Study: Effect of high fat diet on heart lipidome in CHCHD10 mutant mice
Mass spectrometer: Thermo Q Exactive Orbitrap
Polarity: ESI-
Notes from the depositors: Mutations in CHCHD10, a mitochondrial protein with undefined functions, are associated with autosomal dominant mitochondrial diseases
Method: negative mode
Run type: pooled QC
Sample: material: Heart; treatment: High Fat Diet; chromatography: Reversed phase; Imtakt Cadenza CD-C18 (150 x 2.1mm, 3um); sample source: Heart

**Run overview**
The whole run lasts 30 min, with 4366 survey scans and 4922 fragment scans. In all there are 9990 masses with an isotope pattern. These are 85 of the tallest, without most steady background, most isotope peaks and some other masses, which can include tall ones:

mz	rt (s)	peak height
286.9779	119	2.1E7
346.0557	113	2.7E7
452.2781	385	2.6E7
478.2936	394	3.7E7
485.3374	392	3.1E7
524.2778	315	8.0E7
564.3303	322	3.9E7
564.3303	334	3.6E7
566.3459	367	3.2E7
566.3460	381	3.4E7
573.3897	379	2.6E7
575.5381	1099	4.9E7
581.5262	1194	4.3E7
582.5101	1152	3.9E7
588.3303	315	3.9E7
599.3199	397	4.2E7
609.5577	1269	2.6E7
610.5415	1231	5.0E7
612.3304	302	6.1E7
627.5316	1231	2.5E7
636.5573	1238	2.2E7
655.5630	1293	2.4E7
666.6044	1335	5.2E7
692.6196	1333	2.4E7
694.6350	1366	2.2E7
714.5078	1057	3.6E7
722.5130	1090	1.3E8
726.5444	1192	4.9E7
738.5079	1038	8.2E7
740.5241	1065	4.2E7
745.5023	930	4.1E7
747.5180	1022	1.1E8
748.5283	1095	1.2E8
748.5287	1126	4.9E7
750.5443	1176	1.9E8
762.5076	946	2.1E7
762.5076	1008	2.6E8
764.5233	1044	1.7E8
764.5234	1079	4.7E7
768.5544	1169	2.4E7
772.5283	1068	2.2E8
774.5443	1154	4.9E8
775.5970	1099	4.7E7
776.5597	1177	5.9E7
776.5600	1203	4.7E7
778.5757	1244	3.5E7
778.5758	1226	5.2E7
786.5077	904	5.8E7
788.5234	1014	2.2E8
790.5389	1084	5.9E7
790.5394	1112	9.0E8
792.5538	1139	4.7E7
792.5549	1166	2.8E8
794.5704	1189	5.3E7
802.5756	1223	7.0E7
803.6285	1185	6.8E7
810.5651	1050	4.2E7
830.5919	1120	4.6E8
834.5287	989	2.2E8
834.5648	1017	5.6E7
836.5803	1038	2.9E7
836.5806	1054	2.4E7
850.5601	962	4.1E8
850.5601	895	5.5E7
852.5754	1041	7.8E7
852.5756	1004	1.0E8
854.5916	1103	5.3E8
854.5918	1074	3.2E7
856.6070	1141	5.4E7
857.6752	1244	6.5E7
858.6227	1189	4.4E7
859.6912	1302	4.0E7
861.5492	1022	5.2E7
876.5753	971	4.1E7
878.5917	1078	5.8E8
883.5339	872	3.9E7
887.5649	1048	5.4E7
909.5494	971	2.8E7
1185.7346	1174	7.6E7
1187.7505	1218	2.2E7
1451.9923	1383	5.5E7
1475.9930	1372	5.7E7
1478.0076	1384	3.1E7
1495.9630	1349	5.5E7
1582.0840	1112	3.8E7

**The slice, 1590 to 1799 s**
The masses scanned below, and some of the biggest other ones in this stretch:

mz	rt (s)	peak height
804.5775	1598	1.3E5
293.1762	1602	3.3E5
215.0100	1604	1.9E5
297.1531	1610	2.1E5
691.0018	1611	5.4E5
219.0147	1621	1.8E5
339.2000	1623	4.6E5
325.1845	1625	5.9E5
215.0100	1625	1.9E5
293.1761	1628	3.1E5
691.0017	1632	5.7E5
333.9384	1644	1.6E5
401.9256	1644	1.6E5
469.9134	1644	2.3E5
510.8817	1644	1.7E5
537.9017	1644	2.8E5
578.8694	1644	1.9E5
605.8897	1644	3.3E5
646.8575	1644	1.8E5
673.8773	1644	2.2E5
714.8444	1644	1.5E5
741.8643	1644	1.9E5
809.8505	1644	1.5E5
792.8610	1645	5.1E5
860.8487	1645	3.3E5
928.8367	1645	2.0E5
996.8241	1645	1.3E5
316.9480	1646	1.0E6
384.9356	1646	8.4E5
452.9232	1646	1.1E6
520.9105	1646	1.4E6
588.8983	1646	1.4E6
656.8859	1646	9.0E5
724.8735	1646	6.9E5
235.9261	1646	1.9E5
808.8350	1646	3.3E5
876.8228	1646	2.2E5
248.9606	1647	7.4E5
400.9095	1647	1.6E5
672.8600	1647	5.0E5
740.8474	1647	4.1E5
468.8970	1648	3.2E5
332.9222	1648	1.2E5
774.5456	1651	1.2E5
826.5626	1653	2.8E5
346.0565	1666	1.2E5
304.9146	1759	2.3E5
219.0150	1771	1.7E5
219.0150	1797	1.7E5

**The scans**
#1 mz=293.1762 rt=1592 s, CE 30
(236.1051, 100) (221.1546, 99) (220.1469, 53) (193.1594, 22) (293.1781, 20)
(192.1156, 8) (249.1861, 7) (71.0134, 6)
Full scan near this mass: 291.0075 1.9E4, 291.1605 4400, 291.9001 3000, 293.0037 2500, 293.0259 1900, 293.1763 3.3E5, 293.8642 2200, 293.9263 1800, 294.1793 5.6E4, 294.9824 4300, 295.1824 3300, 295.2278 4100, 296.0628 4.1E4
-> Likely CC(C)(C)C1=CC(O)(CCC(=O)O)C=C(C(C)(C)C)C1=O or a close isomer (C17H26O4, [M-H]-).
Candidates for C17H26O4 [M-H]-, with the chance of each:
0.46 CC(C)(C)C1=CC(O)(CCC(=O)O)C=C(C(C)(C)C)C1=O
0.54 something else

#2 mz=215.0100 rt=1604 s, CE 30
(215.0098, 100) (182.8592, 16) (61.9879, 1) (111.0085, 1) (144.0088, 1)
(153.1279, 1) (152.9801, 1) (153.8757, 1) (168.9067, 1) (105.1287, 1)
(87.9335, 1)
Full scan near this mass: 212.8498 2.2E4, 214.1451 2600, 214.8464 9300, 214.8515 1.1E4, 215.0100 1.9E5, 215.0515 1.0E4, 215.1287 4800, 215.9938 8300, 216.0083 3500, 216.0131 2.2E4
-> Reads as inorganic or metal-containing ion.

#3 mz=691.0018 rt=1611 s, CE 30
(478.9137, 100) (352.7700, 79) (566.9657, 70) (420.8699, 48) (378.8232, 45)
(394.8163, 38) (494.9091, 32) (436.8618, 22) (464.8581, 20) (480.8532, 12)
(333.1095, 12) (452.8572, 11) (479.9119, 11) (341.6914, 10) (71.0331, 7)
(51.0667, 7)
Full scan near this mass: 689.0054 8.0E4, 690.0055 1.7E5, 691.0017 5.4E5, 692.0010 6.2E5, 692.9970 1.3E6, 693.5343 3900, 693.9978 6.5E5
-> Reads as inorganic or metal-containing ion.

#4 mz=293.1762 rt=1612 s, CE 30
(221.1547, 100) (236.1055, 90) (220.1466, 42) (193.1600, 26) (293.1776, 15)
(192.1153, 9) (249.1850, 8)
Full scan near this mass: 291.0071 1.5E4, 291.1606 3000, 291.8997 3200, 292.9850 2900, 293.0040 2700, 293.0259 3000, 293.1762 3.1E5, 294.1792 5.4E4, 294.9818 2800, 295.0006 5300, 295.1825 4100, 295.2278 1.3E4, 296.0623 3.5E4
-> Likely CC(C)(C)C1=CC(O)(CCC(=O)O)C=C(C(C)(C)C)C1=O or a close isomer (C17H26O4, [M-H]-). Likely class: Prenol lipids.
Candidates for C17H26O4 [M-H]-, with the chance of each:
0.46 CC(C)(C)C1=CC(O)(CCC(=O)O)C=C(C(C)(C)C)C1=O
0.54 something else

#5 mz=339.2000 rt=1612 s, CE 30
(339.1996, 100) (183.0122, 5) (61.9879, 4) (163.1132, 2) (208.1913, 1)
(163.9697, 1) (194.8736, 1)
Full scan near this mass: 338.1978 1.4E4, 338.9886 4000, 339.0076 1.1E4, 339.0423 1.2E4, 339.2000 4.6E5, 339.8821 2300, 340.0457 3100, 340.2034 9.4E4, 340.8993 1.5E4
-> Best ion formula, uncertain: C19H31O3S-. A better scan would help confirm this.

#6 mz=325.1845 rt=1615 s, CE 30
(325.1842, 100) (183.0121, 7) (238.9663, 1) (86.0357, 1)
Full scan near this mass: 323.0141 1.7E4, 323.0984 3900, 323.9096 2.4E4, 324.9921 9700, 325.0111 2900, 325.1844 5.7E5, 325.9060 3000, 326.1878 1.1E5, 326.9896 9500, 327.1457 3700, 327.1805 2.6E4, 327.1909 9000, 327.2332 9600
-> Best ion formula, uncertain: C18H29O3S-.

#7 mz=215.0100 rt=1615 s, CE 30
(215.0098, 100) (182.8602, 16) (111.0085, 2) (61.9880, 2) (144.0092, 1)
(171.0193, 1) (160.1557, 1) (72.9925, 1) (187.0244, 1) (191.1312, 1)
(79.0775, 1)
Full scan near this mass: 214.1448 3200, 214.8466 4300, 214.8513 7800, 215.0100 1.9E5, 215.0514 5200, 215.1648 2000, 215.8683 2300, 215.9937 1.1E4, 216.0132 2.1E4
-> Reads as inorganic or metal-containing ion.

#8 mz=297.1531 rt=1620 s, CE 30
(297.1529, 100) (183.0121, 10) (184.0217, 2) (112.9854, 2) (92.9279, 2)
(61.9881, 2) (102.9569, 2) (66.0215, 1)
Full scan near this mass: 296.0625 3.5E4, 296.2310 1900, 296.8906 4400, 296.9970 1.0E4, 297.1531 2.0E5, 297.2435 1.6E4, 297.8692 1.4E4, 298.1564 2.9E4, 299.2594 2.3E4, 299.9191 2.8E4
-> Best ion formula, uncertain: C16H25O3S-. The call may need more than this one scan.

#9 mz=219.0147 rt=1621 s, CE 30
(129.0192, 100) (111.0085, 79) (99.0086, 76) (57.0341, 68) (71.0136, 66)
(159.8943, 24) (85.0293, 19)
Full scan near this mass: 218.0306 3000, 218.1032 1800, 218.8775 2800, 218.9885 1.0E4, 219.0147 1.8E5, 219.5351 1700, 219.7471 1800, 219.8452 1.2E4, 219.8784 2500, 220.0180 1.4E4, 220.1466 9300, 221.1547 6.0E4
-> The ion is C7H7O8-.

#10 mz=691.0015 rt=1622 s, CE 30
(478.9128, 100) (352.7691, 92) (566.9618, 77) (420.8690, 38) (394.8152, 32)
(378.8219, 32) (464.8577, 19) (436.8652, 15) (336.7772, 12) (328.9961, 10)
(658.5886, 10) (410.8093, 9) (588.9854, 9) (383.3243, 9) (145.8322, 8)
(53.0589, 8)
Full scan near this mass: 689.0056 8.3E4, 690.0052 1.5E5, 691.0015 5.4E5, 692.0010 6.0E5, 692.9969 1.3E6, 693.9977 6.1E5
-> Reads as inorganic or metal-containing ion.

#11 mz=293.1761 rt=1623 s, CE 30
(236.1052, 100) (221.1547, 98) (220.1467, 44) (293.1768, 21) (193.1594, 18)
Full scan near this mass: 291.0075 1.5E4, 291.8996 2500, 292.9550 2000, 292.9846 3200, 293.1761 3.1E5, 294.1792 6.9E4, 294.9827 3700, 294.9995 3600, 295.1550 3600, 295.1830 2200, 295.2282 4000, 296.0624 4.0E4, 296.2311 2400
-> Likely CC(C)(C)C1=CC(O)(CCC(=O)O)C=C(C(C)(C)C)C1=O or a close isomer (C17H26O4, [M-H]-).
Candidates for C17H26O4 [M-H]-, with the chance of each:
0.46 CC(C)(C)C1=CC(O)(CCC(=O)O)C=C(C(C)(C)C)C1=O
0.54 something else

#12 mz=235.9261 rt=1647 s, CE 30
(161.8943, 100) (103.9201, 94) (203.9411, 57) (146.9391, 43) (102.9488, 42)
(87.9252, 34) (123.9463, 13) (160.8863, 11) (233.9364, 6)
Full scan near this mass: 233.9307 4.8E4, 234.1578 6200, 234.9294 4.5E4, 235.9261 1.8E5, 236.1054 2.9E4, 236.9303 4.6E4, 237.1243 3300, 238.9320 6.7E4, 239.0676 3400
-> Reads as inorganic or metal-containing ion.

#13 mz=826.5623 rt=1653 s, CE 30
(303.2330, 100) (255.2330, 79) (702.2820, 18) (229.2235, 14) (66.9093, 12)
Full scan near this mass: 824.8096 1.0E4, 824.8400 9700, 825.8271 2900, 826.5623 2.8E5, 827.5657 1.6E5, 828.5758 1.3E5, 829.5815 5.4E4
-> A weak lead: PC 36:4, C44H80NO8P, [M+HCOO]-.

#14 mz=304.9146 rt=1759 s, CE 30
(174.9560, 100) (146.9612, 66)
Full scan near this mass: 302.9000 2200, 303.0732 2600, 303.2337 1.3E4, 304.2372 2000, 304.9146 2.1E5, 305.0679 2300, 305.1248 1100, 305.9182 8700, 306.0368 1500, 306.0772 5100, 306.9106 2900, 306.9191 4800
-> Reads as inorganic or metal-containing ion.

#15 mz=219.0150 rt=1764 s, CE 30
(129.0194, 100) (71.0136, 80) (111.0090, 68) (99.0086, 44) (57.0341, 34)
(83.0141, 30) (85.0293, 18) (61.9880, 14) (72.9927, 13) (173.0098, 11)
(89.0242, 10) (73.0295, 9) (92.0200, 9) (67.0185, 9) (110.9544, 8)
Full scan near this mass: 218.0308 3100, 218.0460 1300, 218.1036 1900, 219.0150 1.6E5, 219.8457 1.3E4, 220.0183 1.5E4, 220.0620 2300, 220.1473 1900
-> The ion is C7H7O8-.

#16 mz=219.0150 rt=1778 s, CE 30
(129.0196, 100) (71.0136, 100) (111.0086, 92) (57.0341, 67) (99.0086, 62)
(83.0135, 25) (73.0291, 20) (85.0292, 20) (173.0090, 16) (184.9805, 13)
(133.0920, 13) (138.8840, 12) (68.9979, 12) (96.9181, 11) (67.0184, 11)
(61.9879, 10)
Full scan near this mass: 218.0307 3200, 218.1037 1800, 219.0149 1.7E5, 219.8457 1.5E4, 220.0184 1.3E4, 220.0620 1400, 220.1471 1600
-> The ion is C7H7O8-.

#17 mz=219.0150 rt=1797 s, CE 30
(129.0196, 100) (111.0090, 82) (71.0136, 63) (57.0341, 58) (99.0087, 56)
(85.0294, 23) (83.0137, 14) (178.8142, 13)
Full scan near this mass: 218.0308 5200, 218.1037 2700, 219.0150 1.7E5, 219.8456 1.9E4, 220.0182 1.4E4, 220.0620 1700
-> The ion is C7H7O8-.

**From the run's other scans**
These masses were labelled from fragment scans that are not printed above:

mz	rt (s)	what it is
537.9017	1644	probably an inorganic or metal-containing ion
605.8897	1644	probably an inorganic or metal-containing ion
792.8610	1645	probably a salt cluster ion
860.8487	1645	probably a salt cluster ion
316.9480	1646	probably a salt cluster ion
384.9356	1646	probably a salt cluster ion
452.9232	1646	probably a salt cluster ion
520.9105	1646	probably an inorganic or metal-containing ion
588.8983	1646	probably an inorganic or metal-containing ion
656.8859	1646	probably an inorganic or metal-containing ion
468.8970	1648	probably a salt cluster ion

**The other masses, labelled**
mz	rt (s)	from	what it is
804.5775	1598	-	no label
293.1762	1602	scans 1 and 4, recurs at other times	likely CC(C)(C)C1=CC(O)(CCC(=O)O)C=C(C(C)(C)C)C1=O or an isomer, C17H26O4 [M-H]-, usually a lab contaminant (perhaps background, or a peak's tail)
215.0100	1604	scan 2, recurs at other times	probably an inorganic or metal-containing ion (perhaps background, or a peak's tail)
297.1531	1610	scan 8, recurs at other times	tentatively C16H25O3S- (perhaps background, or a peak's tail)
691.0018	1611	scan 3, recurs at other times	probably an inorganic or metal-containing ion (perhaps background, or a peak's tail)
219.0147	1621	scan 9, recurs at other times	C7H7O8- (perhaps background, or a peak's tail)
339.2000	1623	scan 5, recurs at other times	tentatively C19H31O3S- (perhaps background, or a peak's tail)
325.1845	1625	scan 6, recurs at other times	tentatively C18H29O3S- (perhaps background, or a peak's tail)
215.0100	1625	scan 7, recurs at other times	probably an inorganic or metal-containing ion (perhaps background, or a peak's tail)
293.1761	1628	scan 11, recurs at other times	likely CC(C)(C)C1=CC(O)(CCC(=O)O)C=C(C(C)(C)C)C1=O or an isomer, C17H26O4 [M-H]-, usually a lab contaminant (perhaps background, or a peak's tail)
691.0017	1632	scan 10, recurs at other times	probably an inorganic or metal-containing ion (perhaps background, or a peak's tail)
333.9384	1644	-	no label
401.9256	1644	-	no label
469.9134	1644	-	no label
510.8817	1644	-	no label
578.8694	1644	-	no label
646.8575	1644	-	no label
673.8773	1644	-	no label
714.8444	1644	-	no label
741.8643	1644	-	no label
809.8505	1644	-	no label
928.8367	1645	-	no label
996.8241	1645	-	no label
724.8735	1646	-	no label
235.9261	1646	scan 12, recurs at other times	probably an inorganic or metal-containing ion (perhaps background, or a peak's tail)
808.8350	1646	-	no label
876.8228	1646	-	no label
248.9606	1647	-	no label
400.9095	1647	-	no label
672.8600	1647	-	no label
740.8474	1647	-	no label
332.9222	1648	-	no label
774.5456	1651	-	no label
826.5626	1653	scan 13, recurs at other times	tentatively PC 36:4, C44H80NO8P [M+HCOO]- (perhaps background, or a peak's tail)
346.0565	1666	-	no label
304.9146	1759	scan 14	probably an inorganic or metal-containing ion
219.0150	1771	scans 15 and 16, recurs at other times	C7H7O8- (perhaps background, or a peak's tail)
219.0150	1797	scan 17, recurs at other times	C7H7O8- (perhaps background, or a peak's tail)